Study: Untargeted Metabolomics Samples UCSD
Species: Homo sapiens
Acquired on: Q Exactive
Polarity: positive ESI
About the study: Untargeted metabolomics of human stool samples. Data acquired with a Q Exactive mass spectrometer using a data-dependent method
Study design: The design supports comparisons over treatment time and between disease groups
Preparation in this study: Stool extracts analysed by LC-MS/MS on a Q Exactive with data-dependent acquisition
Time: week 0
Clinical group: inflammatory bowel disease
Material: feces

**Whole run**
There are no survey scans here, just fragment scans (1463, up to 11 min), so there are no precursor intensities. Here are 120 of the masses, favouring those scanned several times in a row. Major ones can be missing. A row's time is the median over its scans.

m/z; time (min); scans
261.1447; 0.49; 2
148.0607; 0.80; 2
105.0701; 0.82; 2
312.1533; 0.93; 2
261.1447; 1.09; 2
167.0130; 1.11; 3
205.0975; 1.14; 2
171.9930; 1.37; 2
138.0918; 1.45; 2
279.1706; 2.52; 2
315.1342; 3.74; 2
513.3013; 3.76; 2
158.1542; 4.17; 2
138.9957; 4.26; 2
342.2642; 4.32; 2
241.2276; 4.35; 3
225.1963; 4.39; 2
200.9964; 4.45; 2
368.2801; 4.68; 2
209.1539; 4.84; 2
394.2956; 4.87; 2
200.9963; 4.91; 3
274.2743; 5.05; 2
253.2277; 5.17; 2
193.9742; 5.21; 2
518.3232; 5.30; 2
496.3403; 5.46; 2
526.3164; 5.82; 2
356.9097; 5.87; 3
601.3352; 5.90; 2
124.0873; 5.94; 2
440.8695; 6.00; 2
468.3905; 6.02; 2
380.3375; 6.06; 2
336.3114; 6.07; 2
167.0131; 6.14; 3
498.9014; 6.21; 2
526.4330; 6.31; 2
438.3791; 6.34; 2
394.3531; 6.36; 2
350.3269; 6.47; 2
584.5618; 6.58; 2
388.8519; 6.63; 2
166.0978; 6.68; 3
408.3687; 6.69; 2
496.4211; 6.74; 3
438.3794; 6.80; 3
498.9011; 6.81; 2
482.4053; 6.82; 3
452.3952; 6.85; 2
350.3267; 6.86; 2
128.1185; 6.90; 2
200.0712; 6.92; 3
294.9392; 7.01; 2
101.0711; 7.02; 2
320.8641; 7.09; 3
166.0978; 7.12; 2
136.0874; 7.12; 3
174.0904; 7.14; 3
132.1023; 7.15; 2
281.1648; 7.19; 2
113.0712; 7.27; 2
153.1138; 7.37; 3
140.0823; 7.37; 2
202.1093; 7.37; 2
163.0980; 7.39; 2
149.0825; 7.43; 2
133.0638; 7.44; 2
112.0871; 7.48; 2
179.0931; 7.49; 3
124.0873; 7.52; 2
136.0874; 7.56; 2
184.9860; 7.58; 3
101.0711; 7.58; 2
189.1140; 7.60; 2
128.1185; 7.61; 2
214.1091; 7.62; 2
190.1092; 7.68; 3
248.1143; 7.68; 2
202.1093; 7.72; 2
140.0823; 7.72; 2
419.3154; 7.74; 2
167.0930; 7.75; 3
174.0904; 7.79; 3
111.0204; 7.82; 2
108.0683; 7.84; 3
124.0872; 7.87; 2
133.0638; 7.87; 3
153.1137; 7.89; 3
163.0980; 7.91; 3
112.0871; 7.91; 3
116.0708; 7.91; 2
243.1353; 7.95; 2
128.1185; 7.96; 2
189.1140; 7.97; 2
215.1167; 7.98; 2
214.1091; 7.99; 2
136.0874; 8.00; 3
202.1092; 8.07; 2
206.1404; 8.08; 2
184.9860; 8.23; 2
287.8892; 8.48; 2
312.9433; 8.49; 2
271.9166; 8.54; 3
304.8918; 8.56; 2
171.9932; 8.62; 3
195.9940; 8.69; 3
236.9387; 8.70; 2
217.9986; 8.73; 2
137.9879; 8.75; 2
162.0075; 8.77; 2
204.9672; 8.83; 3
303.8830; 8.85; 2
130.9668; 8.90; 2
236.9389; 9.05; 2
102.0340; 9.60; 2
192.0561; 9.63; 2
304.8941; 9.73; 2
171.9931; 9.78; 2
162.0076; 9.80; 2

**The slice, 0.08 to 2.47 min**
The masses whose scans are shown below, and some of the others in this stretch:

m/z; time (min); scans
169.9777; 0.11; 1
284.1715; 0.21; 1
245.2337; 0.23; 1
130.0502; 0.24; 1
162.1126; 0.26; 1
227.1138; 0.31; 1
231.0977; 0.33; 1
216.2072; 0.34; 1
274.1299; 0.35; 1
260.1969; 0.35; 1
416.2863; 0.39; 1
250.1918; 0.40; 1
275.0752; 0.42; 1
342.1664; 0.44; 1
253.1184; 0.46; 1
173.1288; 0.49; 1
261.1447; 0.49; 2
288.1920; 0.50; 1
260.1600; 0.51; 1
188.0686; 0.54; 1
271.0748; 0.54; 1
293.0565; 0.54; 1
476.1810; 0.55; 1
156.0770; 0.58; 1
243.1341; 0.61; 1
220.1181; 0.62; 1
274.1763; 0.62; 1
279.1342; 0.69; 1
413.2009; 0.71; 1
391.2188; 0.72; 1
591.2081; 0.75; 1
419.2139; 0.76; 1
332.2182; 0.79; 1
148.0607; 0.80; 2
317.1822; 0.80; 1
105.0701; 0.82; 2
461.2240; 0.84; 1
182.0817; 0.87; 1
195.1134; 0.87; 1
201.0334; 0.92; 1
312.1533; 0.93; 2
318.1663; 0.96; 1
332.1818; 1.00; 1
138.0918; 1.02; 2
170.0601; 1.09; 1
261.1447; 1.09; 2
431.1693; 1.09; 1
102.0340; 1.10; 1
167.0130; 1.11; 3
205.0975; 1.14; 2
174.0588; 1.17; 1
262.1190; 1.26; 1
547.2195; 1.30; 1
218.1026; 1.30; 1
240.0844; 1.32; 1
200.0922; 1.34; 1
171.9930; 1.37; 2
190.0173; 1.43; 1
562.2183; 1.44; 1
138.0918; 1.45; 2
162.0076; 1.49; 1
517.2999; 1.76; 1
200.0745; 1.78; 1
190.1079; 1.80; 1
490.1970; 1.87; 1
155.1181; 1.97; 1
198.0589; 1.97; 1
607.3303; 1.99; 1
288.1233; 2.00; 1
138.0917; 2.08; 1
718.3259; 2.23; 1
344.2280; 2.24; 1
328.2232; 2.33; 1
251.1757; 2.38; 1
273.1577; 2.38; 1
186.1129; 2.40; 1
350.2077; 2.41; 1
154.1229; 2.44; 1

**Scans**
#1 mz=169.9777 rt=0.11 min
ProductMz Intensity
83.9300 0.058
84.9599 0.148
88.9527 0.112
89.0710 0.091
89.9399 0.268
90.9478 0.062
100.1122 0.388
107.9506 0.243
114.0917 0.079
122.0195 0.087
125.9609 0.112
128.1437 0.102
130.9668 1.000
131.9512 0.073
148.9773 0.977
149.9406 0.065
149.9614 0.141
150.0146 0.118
Reads as iron adduct ion (FeC4H6N2O2+).

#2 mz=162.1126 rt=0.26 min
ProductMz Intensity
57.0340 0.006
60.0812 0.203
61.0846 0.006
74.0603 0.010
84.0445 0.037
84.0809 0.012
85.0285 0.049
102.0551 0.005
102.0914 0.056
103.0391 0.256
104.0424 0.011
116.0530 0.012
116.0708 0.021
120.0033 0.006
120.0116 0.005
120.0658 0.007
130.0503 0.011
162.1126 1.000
Level 3: related to the [M+H]+ ion of 5-Aminovaleric acid betaine, C[N+](C)(C)CCCCC(=O)[O-], with +O -CH2 (+1.9793 Da). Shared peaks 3, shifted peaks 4. That gives C7H15NO3 ([M+H]+). Treat the relationship as a lead only.
Assigned peaks: 57.0340 C3H5O+ (loss of C4H11NO2); 60.0812 C3H10N+ (loss of C4H6O3); 74.0603 C3H8NO+ (loss of C4H8O2); 85.0285 C4H5O2+; 103.0391 C4H7O3+ (loss of C3H9N); 162.1126 precursor

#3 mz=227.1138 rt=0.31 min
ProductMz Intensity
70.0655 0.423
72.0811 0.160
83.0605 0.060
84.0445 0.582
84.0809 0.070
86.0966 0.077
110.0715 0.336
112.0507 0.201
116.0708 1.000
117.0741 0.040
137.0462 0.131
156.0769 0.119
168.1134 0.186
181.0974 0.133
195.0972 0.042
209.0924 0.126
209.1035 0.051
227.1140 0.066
C9H15N4O3+; most likely C9H14N4O3 as [M+H]+. No structure assigned.
Assigned peaks: 70.0655 C4H8N+ (loss of C5H7N3O3); 72.0811 C4H10N+ (loss of C5H5N3O3); 83.0605 C4H7N2+ (loss of C5H8N2O3); 84.0445 C4H6NO+ (loss of C5H9N3O2); 84.0809 C5H10N+ (loss of C4H5N3O3); 86.0966 C5H12N+ (loss of C4H3N3O3); 110.0715 C5H8N3+ (loss of C4H7NO3); 112.0507 C4H6N3O+ (loss of C5H9NO2); 116.0708 C5H10NO2+ (loss of C4H5N3O); 137.0462 C5H5N4O+ (loss of C4H10O2); 156.0769 C6H10N3O2+ (loss of C3H5NO); 168.1134 C8H14N3O+ (loss of CHNO2); 209.1035 C9H13N4O2+ (loss of H2O); 227.1140 precursor
Chance of each structure for C9H14N4O3 [M+H]+: Alanylhistidine, CC(N)C(=O)NC(Cc1cnc[nH]1)C(=O)O, p=0.27; Carnosine, NCCC(=O)NC(Cc1cnc[nH]1)C(=O)O, p=0.03; something else, p=0.70

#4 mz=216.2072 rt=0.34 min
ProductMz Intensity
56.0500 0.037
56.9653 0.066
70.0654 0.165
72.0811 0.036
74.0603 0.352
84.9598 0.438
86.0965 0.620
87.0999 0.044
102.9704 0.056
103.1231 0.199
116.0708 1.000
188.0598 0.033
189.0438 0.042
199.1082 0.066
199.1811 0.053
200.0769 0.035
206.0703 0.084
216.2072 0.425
Ion formula C11H26N3O+; adduct and structure open. This scan alone may not settle the call.

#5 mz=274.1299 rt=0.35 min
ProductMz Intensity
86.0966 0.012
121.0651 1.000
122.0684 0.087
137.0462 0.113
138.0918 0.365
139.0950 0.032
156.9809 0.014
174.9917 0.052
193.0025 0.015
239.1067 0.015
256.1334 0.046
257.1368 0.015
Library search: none. Ranked ion formulas (unconfirmed): C13H16N5O2+, score 0.73. The first would be C13H15N5O2 as [M+H]+. If C13H16N5O2+: assigned product ions: 138.0918 C8H12NO+, 137.0462 C5H5N4O+, 121.0651 C8H9O+.

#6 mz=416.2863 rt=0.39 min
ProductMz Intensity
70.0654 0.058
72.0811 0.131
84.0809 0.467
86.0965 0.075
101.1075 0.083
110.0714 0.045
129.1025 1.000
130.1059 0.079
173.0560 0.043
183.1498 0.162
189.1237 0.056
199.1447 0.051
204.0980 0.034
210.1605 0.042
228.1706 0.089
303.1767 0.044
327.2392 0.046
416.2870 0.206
C19H38N5O5+; most likely C19H37N5O5 as [M+H]+. No structure assigned. Class: Carboxylic acids and derivatives.
Assigned peaks: 70.0654 C4H8N+; 72.0811 C4H10N+; 84.0809 C5H10N+; 86.0965 C5H12N+; 101.1075 C5H13N2+; 110.0714 C5H8N3+; 129.1025 C6H13N2O+; 173.0560 C6H9N2O4+; 183.1498 C10H19N2O+; 189.1237 C8H17N2O3+; 199.1447 C10H19N2O2+; 210.1605 C11H20N3O+; 228.1706 C11H22N3O2+ (loss of C8H16N2O3); 327.2392 C16H31N4O3+ (loss of C3H7NO2); 416.2870 precursor
Chance of each structure for C19H37N5O5 [M+H]+: CC(NC(=O)C(NC(=O)C(NC(=O)C(N)CCCCN)C(C)C)C(C)C)C(=O)O (in silico), p=0.19; something else, p=0.81

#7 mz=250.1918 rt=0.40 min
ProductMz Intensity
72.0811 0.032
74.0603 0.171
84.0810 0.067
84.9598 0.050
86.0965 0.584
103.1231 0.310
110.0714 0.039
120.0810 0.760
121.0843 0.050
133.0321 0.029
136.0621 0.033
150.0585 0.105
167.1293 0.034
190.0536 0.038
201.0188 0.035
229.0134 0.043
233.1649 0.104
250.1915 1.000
C14H24N3O+; most likely C14H23N3O as [M+H]+. No structure assigned. Class: Carboxylic acids and derivatives.
Assigned peaks: 72.0811 C4H10N+ (loss of C10H14N2O); 74.0603 C3H8NO+ (loss of C11H16N2); 84.0810 C5H10N+ (loss of C9H14N2O); 86.0965 C5H12N+ (loss of C9H12N2O); 103.1231 C5H15N2+ (loss of C9H9NO); 110.0714 C5H8N3+ (loss of C9H16O); 120.0810 C8H10N+ (loss of C6H14N2O); 233.1649 C14H21N2O+ (loss of NH3); 250.1915 precursor
Chance of each structure for C14H23N3O [M+H]+: 2-amino-N-(5-aminopentyl)-3-phenylpropanamide, NCCCCCNC(=O)C(N)Cc1ccccc1 (in silico), p=0.22; something else, p=0.78

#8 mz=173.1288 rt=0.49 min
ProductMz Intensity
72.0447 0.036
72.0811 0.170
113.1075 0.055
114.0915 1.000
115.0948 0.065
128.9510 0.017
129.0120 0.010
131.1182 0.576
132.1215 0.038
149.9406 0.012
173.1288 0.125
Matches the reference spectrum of N-(4-acetamidobutyl)acetamide. Formula C8H16N2O2, ion [M+H]+, structure CC(=O)NCCCCNC(C)=O.
Assigned peaks: 72.0447 C3H6NO+ (loss of C5H11NO); 72.0811 C4H10N+ (loss of C4H7NO2); 113.1075 C6H13N2+ (loss of C2H4O2); 114.0915 C6H12NO+ (*CCCCNC(C)=O); 131.1182 C6H15N2O+ (loss of C2H2O); 173.1288 precursor

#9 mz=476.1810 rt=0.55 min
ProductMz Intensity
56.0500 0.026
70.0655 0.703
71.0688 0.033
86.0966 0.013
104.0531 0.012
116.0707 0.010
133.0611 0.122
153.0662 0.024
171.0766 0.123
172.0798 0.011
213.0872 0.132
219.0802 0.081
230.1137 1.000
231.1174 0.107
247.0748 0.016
Ion formula C18H30N5O8S+; adduct and structure open. Class: Carboxylic acids and derivatives.
Assigned peaks: 70.0655 C4H8N+; 133.0611 C4H9N2O3+; 171.0766 C7H11N2O3+; 213.0872 C9H13N2O4+; 230.1137 C9H16N3O4+

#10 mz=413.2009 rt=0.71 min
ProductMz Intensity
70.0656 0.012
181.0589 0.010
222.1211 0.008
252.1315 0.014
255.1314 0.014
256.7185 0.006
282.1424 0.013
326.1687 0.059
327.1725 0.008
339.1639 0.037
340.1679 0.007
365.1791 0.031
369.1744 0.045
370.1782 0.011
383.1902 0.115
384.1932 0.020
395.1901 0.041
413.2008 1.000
C16H30N4NaO7+; most likely C16H30N4O7 as [M+Na]+. No structure assigned.
Assigned peaks: 70.0656 C4H8N+; 181.0589 C6H10N2NaO3+; 222.1211 C9H17N3NaO2+ (loss of C7H13NO5); 252.1315 C10H19N3NaO3+ (loss of C6H11NO4); 255.1314 C10H20N2NaO4+ (loss of C6H10N2O3); 282.1424 C11H21N3NaO4+ (loss of C5H9NO3); 326.1687 C13H25N3NaO5+ (loss of C3H5NO2); 339.1639 C13H24N4NaO5+ (loss of C3H6O2); 365.1791 C15H26N4NaO5+ (loss of CH4O2); 369.1744 C14H26N4NaO6+ (loss of C2H4O); 383.1902 C15H28N4NaO6+ (loss of CH2O); 395.1901 C16H28N4NaO6+ (loss of H2O); 413.2008 precursor

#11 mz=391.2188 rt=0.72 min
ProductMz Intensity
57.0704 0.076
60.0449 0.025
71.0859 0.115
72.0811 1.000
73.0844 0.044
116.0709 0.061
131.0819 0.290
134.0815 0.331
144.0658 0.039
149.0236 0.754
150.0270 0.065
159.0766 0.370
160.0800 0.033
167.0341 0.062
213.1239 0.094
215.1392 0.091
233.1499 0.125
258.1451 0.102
Comes out with scan 10, and together they fit one molecule, C16H30N4O7, as [M+Na]+ there and [M+H]+ here. So this ion is probably C16H31N4O7+.
Assigned peaks: 57.0704 C4H9+; 71.0859 C5H11+; 72.0811 C4H10N+; 116.0709 C5H10NO2+; 131.0819 C5H11N2O2+; 134.0815 C5H12NO3+; 149.0236 C8H5O3+; 159.0766 C6H11N2O3+; 167.0341 C8H7O4+; 213.1239 C10H17N2O3+ (loss of C6H14N2O4); 215.1392 C10H19N2O3+ (loss of C6H12N2O4); 233.1499 C10H21N2O4+ (loss of C6H10N2O3); 258.1451 C11H20N3O4+ (loss of C5H11NO3)

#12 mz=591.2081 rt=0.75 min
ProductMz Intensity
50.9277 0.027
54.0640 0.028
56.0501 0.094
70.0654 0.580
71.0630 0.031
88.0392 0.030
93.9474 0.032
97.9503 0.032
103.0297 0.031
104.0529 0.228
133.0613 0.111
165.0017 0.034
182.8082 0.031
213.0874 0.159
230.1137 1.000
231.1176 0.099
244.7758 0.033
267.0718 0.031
Ion formula C22H35N6O11S+; adduct and structure open. Class: Polypeptides.
Assigned peaks: 56.0501 C3H6N+; 70.0654 C4H8N+; 104.0529 C4H10NS+; 133.0613 C4H9N2O3+; 213.0874 C9H13N2O4+; 230.1137 C9H16N3O4+

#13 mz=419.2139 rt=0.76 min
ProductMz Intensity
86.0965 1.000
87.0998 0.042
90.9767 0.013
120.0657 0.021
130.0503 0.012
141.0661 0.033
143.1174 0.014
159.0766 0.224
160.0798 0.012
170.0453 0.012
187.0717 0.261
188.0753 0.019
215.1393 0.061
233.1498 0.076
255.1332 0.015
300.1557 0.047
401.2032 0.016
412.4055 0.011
C17H31N4O8+; most likely C17H30N4O8 as [M+H]+. No structure assigned. Class: Polypeptides.
Assigned peaks: 86.0965 C5H12N+; 159.0766 C6H11N2O3+; 187.0717 C7H11N2O4+; 215.1393 C10H19N2O3+; 233.1498 C10H21N2O4+ (loss of C7H10N2O4); 300.1557 C13H22N3O5+ (loss of C4H9NO3)

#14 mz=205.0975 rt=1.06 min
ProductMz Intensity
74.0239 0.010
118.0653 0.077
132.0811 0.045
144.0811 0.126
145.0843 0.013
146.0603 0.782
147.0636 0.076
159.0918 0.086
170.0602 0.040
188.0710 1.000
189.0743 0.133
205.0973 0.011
C11H12N2O2, seen as [M+H]+. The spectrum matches Tryptophan, NC(Cc1c[nH]c2ccccc12)C(=O)O (MSI level 2). Could also be O=C(O)CNCc1c[nH]c2ccccc12.
Assigned peaks: 74.0239 C2H4NO2+ (loss of C9H9N); 118.0653 C8H8N+ (loss of C3H5NO2); 132.0811 C9H10N+ (loss of C2H3NO2); 144.0811 C10H10N+ (loss of CH3NO2); 146.0603 C9H8NO+ (loss of C2H5NO); 159.0918 C10H11N2+ (loss of CH2O2); 170.0602 C11H8NO+ (loss of H2O + NH3); 188.0710 C11H10NO2+ (loss of NH3); 205.0973 precursor

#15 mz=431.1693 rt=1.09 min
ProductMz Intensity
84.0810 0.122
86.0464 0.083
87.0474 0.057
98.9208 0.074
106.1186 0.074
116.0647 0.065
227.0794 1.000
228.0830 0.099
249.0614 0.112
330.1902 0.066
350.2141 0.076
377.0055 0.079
Appears at about the same time as scan 14, and the two masses fit one molecule, C11H12N2O2, as [M+H]+ there and [2M+Na]+ here. The ion is then C22H24N4NaO4+.
Assigned peaks: 84.0810 C5H10N+; 227.0794 C11H12N2NaO2+; 249.0614 C10H9N4O4+ (loss of C12H15Na)

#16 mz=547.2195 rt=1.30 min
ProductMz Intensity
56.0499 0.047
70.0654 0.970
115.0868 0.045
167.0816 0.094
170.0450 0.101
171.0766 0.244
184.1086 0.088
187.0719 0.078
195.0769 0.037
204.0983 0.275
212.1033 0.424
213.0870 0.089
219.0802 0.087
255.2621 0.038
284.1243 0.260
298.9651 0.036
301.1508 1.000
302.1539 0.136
C21H35N6O9S+; most likely C21H34N6O9S as [M+H]+. No structure assigned. Class: Polypeptides.
Assigned peaks: 56.0499 C3H6N+; 70.0654 C4H8N+; 115.0868 C5H11N2O+; 167.0816 C8H11N2O2+; 170.0450 C7H8NO4+; 171.0766 C7H11N2O3+; 184.1086 C8H14N3O2+; 187.0719 C7H11N2O4+; 204.0983 C7H14N3O4+; 212.1033 C9H14N3O3+; 213.0870 C9H13N2O4+; 284.1243 C12H18N3O5+
Chance of each structure for C21H34N6O9S [M+H]+: CSCCC(NC(=O)C(N)CC(=O)O)C(=O)N1CCCC1C(=O)NC(CC(N)=O)C(=O)NC(C)C(=O)O (in silico), p=0.14; CSCCC(N)C(=O)NC(CC(=O)O)C(=O)N1CCCC1C(=O)NC(CC(N)=O)C(=O)NC(C)C(=O)O (in silico), p=0.03; something else, p=0.83

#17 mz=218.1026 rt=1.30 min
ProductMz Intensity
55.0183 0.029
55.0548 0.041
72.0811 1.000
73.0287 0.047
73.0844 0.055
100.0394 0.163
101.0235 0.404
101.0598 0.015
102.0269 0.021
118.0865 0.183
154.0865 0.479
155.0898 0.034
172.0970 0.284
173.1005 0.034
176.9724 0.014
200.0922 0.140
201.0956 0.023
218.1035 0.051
[M+H]+ of C9H15NO5, probably 2-(3-carboxypropanoylamino)-3-methylbutanoic acid, CC(C)C(NC(=O)CCC(=O)O)C(=O)O. Class: Carboxylic acids and derivatives.
Assigned peaks: 55.0548 C4H7+ (loss of C5H9NO5); 72.0811 C4H10N+ valine immonium; 73.0287 C3H5O2+ (loss of C6H11NO3); 100.0394 C4H6NO2+ (loss of C5H10O3); 101.0235 C4H5O3+ (*C(=O)CCC(=O)O); 118.0865 C5H12NO2+ (*NC(C(=O)O)C(C)C); 154.0865 C8H12NO2+ (loss of CH2O2 + H2O); 172.0970 C8H14NO3+ (loss of CH2O2); 200.0922 C9H14NO4+ (loss of H2O); 218.1035 precursor
Chance of each structure for C9H15NO5 [M+H]+: 2-(3-carboxypropanoylamino)-3-methylbutanoic acid, CC(C)C(NC(=O)CCC(=O)O)C(=O)O, p=0.73; something else, p=0.27

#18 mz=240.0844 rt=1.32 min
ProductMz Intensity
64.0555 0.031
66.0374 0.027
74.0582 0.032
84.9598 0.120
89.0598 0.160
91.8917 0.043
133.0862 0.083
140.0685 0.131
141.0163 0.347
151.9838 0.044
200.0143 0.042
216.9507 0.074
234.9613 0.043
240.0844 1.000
Appears at about the same time as scan 17, and the two masses fit one molecule, C9H15NO5, as [M+H]+ there and [M+Na]+ here. So this ion is probably C9H15NNaO5+.
Assigned peaks: 89.0598 C4H9O2+ (loss of C5H6NNaO3); 133.0862 C6H13O3+ (loss of C3H2NNaO2); 140.0685 C5H11NNaO2+ (loss of C4H4O3); 141.0163 C4H6NaO4+ (loss of C5H9NO); 240.0844 precursor
Chance of each structure for C9H15NO5 [M+Na]+: 2-(3-carboxypropanoylamino)-3-methylbutanoic acid, CC(C)C(NC(=O)CCC(=O)O)C(=O)O, p=0.24; something else, p=0.76

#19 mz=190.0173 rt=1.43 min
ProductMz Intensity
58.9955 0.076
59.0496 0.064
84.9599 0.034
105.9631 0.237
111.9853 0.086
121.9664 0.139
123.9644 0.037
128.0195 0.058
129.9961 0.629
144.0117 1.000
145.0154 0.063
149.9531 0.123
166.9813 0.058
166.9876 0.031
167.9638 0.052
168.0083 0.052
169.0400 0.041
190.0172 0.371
C6H8NO4S+; most likely C6H7NO4S as [M+H]+. No structure assigned.
Assigned peaks: 58.9955 C2H3S+ (loss of C4H5NO4); 59.0496 C3H7O+ (loss of C3HNO3S); 111.9853 C4H2NOS+ (loss of C2H6O3); 129.9961 C4H4NO2S+ (loss of C2H4O2); 144.0117 C5H6NO2S+ (loss of CH2O2); 190.0172 precursor
Chance of each structure for C6H7NO4S [M+H]+: COC(=O)C1=NC(C(=O)O)CS1 (in silico), p=0.13; Lanthionine ketimine, O=C(O)C1=NC(C(=O)O)CSC1, p=0.10; O=C(O)CC1N=C(C(=O)O)CS1, p=0.09; something else, p=0.68

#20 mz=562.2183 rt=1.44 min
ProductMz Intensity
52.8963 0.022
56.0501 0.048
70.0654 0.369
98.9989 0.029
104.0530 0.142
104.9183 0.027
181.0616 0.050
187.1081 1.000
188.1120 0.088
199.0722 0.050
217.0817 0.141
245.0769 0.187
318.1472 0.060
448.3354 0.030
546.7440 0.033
C22H36N5O10S+; most likely C22H35N5O10S as [M+H]+. No structure assigned. Class: Polypeptides.
Assigned peaks: 56.0501 C3H6N+; 70.0654 C4H8N+; 104.0530 C4H10NS+; 181.0616 C8H9N2O3+; 187.1081 C8H15N2O3+; 199.0722 C8H11N2O4+; 217.0817 C8H13N2O5+; 245.0769 C9H13N2O6+
Chance of each structure for C22H35N5O10S [M+H]+: CSCCC(NC(=O)C(CCC(=O)O)NC(=O)C(N)CC(=O)O)C(=O)N1CCCC1C(=O)NC(C)C(=O)O (in silico), p=0.16; something else, p=0.84

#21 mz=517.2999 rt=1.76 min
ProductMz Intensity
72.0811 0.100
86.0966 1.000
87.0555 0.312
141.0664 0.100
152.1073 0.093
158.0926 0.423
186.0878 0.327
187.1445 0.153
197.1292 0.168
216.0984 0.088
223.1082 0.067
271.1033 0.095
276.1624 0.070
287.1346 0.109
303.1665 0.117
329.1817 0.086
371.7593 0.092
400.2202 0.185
C22H41N6O8+; most likely C22H40N6O8 as [M+H]+. No structure assigned. Class: Carboxylic acids and derivatives.
Assigned peaks: 72.0811 C4H10N+; 86.0966 C5H12N+; 87.0555 C3H7N2O+; 141.0664 C6H9N2O2+; 152.1073 C9H14NO+; 158.0926 C6H12N3O2+; 186.0878 C7H12N3O3+; 187.1445 C9H19N2O2+; 197.1292 C10H17N2O2+; 216.0984 C8H14N3O4+; 223.1082 C11H15N2O3+; 271.1033 C10H15N4O5+; 287.1346 C11H19N4O5+; 303.1665 C12H23N4O5+; 329.1817 C14H25N4O5+ (loss of C8H16N2O3); 400.2202 C17H30N5O6+ (loss of C5H11NO2)
Chance of each structure for C22H40N6O8 [M+H]+: CC(C)CC(N)C(=O)NC(C(=O)NC(CC(N)=O)C(=O)NC(C)C(=O)NC(C(=O)O)C(C)C)C(C)O (in silico), p=0.10; something else, p=0.90

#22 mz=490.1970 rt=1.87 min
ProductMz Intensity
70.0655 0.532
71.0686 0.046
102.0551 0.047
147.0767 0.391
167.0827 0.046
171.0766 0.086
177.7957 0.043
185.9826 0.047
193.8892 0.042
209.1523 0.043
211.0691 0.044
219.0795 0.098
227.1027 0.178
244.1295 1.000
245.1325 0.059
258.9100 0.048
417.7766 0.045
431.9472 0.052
C19H32N5O8S+; most likely C19H31N5O8S as [M+H]+. No structure assigned. Class: Polypeptides.
Assigned peaks: 70.0655 C4H8N+; 102.0551 C4H8NO2+; 147.0767 C5H11N2O3+; 167.0827 C8H11N2O2+; 171.0766 C7H11N2O3+; 227.1027 C10H15N2O4+; 244.1295 C10H18N3O4+
Chance of each structure for C19H31N5O8S [M+H]+: CSCCC(NC(=O)C(N)CC(=O)O)C(=O)N1CCCC1C(=O)NC(CCC(N)=O)C(=O)O (in silico), p=0.16; CSCCC(N)C(=O)NC(CC(=O)O)C(=O)N1CCCC1C(=O)NC(CCC(N)=O)C(=O)O (in silico), p=0.03; something else, p=0.81

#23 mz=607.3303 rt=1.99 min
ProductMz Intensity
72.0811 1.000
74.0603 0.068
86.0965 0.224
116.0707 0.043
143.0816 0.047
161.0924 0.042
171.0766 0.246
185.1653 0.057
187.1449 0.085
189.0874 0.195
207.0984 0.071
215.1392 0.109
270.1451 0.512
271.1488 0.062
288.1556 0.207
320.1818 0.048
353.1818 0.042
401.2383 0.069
C25H47N6O11+; most likely C25H46N6O11 as [M+H]+. No structure assigned.
Assigned peaks: 72.0811 C4H10N+; 74.0603 C3H8NO+; 86.0965 C5H12N+; 116.0707 C5H10NO2+; 143.0816 C6H11N2O2+; 161.0924 C6H13N2O3+; 171.0766 C7H11N2O3+; 185.1653 C10H21N2O+; 187.1449 C9H19N2O2+; 189.0874 C7H13N2O4+; 215.1392 C10H19N2O3+; 270.1451 C12H20N3O4+; 288.1556 C12H22N3O5+; 320.1818 C13H26N3O6+; 401.2383 C17H37O10+

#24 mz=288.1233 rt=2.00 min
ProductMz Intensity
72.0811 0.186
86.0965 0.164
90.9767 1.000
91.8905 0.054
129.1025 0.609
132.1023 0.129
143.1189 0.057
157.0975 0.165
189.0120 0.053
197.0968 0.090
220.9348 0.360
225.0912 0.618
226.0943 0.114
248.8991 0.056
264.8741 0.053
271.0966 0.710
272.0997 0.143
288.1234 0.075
Best ion formula, uncertain: C16H18NO4+. Much of the strong signal is not assigned to this ion.

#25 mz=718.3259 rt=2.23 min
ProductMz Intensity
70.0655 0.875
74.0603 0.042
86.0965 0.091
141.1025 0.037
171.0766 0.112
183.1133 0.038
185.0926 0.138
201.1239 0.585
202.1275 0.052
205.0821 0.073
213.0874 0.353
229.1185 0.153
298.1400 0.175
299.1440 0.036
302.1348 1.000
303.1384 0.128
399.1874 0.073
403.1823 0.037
C29H48N7O14+; most likely C29H47N7O14 as [M+H]+. No structure assigned. Class: Polypeptides.
Assigned peaks: 70.0655 C4H8N+; 74.0603 C3H8NO+; 86.0965 C5H12N+; 171.0766 C7H11N2O3+; 185.0926 C8H13N2O3+; 201.1239 C9H17N2O3+; 205.0821 C7H13N2O5+; 213.0874 C9H13N2O4+; 229.1185 C10H17N2O4+; 298.1400 C13H20N3O5+; 302.1348 C12H20N3O6+
Chance of each structure for C29H47N7O14 [M+H]+: CC(C)CC(NC(=O)C(N)CC(=O)O)C(=O)NC(CO)C(=O)NC(C(=O)N1CCCC1C(=O)NC(CC(=O)O)C(=O)NC(C)C(=O)O)C(C)O (in silico), p=0.14; something else, p=0.86

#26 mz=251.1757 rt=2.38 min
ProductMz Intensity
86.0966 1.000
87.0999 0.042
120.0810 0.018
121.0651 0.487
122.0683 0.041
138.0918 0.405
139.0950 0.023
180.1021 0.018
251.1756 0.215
C14H23N2O2+; most likely C14H22N2O2 as [M+H]+. No structure assigned. Class: Carboxylic acids and derivatives.
Assigned peaks: 86.0966 C5H12N+ (loss of C9H11NO2); 121.0651 C8H9O+ (loss of C6H14N2O); 138.0918 C8H12NO+ (loss of C6H11NO); 251.1756 precursor

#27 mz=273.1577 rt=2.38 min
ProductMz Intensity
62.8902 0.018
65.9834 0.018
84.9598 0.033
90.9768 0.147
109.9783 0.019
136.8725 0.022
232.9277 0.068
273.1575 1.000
Elutes with scan 26, and the two masses fit one molecule, C14H22N2O2, as [M+H]+ there and [M+Na]+ here. That would make the ion C14H22N2NaO2+.

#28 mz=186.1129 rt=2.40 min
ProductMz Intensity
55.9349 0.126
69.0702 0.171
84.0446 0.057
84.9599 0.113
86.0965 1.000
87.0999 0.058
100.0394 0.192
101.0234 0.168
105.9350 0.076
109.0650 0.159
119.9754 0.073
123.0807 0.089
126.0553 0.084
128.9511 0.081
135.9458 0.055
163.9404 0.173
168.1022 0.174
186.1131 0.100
C9H16NO3+; most likely C9H15NO3 as [M+H]+. No structure assigned. This scan alone may not settle the call.
Assigned peaks: 69.0702 C5H9+ (loss of C4H7NO3); 84.0446 C4H6NO+ (loss of C5H10O2); 86.0965 C5H12N+ (loss of C4H4O3); 100.0394 C4H6NO2+ (loss of C5H10O); 101.0234 C4H5O3+ (loss of C5H11N); 109.0650 C7H9O+ (loss of C2H7NO2); 123.0807 C8H11O+ (loss of CH5NO2); 126.0553 C6H8NO2+ (loss of C3H8O); 168.1022 C9H14NO2+ (loss of H2O); 186.1131 precursor

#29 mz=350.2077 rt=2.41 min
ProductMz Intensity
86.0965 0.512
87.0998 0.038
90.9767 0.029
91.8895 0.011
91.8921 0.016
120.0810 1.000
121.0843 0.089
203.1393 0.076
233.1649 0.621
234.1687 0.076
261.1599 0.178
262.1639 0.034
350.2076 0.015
Tentatively Phe-Ile-Ala, CCC(C)C(NC(=O)C(N)Cc1ccccc1)C(=O)NC(C)C(=O)O or a related isomer (C18H27N3O4, [M+H]+).
Assigned peaks: 86.0965 C5H12N+; 120.0810 C8H10N+; 203.1393 C9H19N2O3+ (loss of C9H9NO); 233.1649 C14H21N2O+ (loss of C4H7NO3); 261.1599 C15H21N2O2+ (loss of C3H7NO2); 350.2076 precursor
Chance of each structure for C18H27N3O4 [M+H]+: Phe-Ile-Ala, CCC(C)C(NC(=O)C(N)Cc1ccccc1)C(=O)NC(C)C(=O)O, p=0.07; Leu-Phe-Ala, CC(C)CC(N)C(=O)NC(Cc1ccccc1)C(=O)NC(C)C(=O)O, p=0.06; Ile-Phe-Ala, CCC(C)C(N)C(=O)NC(Cc1ccccc1)C(=O)NC(C)C(=O)O, p=0.04; Phe-Ala-Ile, CCC(C)C(NC(=O)C(C)NC(=O)C(N)Cc1ccccc1)C(=O)O, p=0.03; something else, p=0.80

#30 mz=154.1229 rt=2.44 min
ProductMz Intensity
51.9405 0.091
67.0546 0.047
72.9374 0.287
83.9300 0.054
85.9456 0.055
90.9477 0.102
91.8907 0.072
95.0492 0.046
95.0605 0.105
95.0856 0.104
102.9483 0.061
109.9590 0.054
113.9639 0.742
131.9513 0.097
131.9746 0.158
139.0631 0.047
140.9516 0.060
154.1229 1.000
Best ion formula, uncertain: C9H16NO+. This scan alone may not settle the call. Much of the strong signal is not assigned to this ion.

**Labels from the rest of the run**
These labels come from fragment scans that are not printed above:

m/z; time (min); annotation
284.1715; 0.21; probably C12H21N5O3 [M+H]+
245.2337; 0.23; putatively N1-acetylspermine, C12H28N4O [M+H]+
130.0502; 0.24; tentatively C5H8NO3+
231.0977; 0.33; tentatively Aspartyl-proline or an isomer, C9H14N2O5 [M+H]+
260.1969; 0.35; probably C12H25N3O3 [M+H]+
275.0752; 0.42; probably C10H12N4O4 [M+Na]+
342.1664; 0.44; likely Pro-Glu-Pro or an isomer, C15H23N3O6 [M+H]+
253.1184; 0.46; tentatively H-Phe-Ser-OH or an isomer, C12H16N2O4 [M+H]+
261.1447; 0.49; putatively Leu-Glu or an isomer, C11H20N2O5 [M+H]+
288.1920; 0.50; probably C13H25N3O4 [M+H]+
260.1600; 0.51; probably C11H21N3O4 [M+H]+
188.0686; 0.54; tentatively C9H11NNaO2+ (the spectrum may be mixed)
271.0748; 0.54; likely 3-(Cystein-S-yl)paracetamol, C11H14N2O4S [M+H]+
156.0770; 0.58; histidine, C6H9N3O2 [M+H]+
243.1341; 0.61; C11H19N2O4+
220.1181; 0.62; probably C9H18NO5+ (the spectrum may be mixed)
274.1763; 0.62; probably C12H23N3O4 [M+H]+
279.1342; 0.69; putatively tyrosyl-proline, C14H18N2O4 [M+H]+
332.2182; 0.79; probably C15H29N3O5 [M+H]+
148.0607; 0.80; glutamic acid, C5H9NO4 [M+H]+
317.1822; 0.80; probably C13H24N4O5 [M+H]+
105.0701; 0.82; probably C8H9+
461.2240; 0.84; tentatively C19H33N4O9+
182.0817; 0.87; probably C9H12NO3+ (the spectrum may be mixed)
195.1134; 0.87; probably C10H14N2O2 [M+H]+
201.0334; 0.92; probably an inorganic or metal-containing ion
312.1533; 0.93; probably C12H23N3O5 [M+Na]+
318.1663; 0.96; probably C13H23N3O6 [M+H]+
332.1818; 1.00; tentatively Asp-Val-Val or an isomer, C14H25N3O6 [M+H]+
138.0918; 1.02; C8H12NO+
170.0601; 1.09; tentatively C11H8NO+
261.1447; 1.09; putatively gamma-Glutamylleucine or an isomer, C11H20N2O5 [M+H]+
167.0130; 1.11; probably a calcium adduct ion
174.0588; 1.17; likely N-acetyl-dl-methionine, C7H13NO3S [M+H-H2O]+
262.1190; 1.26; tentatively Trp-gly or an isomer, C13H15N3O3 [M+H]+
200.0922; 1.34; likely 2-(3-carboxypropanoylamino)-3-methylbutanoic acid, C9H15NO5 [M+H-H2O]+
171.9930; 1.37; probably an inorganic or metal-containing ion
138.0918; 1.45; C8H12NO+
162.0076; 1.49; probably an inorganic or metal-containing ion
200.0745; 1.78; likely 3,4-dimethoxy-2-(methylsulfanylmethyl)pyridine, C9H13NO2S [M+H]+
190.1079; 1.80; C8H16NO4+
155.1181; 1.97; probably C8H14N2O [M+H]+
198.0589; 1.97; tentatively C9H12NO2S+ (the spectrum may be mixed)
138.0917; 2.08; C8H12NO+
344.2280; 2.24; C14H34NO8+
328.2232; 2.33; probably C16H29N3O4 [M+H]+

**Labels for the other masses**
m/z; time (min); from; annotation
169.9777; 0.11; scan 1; probably an iron adduct ion
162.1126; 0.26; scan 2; probably C7H15NO3 [M+H]+
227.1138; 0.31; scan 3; probably C9H14N4O3 [M+H]+
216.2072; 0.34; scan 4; probably C11H26N3O+
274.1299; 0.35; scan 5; unknown
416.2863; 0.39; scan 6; probably C19H37N5O5 [M+H]+
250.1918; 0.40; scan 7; probably C14H23N3O [M+H]+
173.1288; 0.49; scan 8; putatively N-(4-acetamidobutyl)acetamide, C8H16N2O2 [M+H]+
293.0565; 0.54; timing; probably [M+Na]+ of the molecule that gives 271.0748 (likely 3-(Cystein-S-yl)paracetamol)
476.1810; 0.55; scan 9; C18H30N5O8S+
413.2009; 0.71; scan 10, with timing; probably [M+Na]+ of the molecule that gives 391.2188 (C16H30N4O7)
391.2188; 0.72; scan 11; probably C16H30N4O7 [M+H]+
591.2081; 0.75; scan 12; C22H35N6O11S+
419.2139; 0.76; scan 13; probably C17H30N4O8 [M+H]+
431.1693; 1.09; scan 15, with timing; probably [2M+Na]+ of the molecule that gives 205.0975 (putatively Tryptophan or an isomer)
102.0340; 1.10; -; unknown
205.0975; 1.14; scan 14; putatively Tryptophan or an isomer, C11H12N2O2 [M+H]+
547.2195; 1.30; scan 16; probably C21H34N6O9S [M+H]+
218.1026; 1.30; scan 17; likely 2-(3-carboxypropanoylamino)-3-methylbutanoic acid, C9H15NO5 [M+H]+
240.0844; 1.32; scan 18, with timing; probably [M+Na]+ of the molecule that gives 218.1026 (C9H15NO5)
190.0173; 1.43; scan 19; probably C6H7NO4S [M+H]+
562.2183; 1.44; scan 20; probably C22H35N5O10S [M+H]+
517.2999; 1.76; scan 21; probably C22H40N6O8 [M+H]+
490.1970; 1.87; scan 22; probably C19H31N5O8S [M+H]+
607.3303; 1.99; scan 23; probably C25H46N6O11 [M+H]+
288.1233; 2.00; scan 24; tentatively C16H18NO4+ (the spectrum may be mixed)
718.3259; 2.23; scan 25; probably C29H47N7O14 [M+H]+
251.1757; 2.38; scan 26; probably C14H22N2O2 [M+H]+
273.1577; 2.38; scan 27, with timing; probably [M+Na]+ of the molecule that gives 251.1757 (C14H22N2O2)
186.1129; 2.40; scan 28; probably C9H15NO3 [M+H]+
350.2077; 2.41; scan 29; tentatively Phe-Ile-Ala or an isomer, C18H27N3O4 [M+H]+
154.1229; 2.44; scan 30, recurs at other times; tentatively C9H16NO+ (the spectrum may be mixed) (perhaps background, or a peak's tail)

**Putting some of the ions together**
- At 0.54 min, 2 masses probably come from one molecule, likely 3-(Cystein-S-yl)paracetamol (C11H14N2O4S): 271.0748 [M+H]+ and 293.0565 [M+Na]+.
- At 0.72 min, 2 masses probably come from one molecule, C16H30N4O7: 391.2188 [M+H]+ and 413.2009 [M+Na]+.
- At 1.14 min, 2 masses probably come from one molecule, putatively Tryptophan or an isomer (C11H12N2O2): 205.0975 [M+H]+ and 431.1693 [2M+Na]+.
- At 1.30 min, 2 masses probably come from one molecule, likely 2-(3-carboxypropanoylamino)-3-methylbutanoic acid (C9H15NO5): 218.1026 [M+H]+ and 240.0844 [M+Na]+.
- At 2.38 min, 2 masses probably come from one molecule, C14H22N2O2: 251.1757 [M+H]+ and 273.1577 [M+Na]+.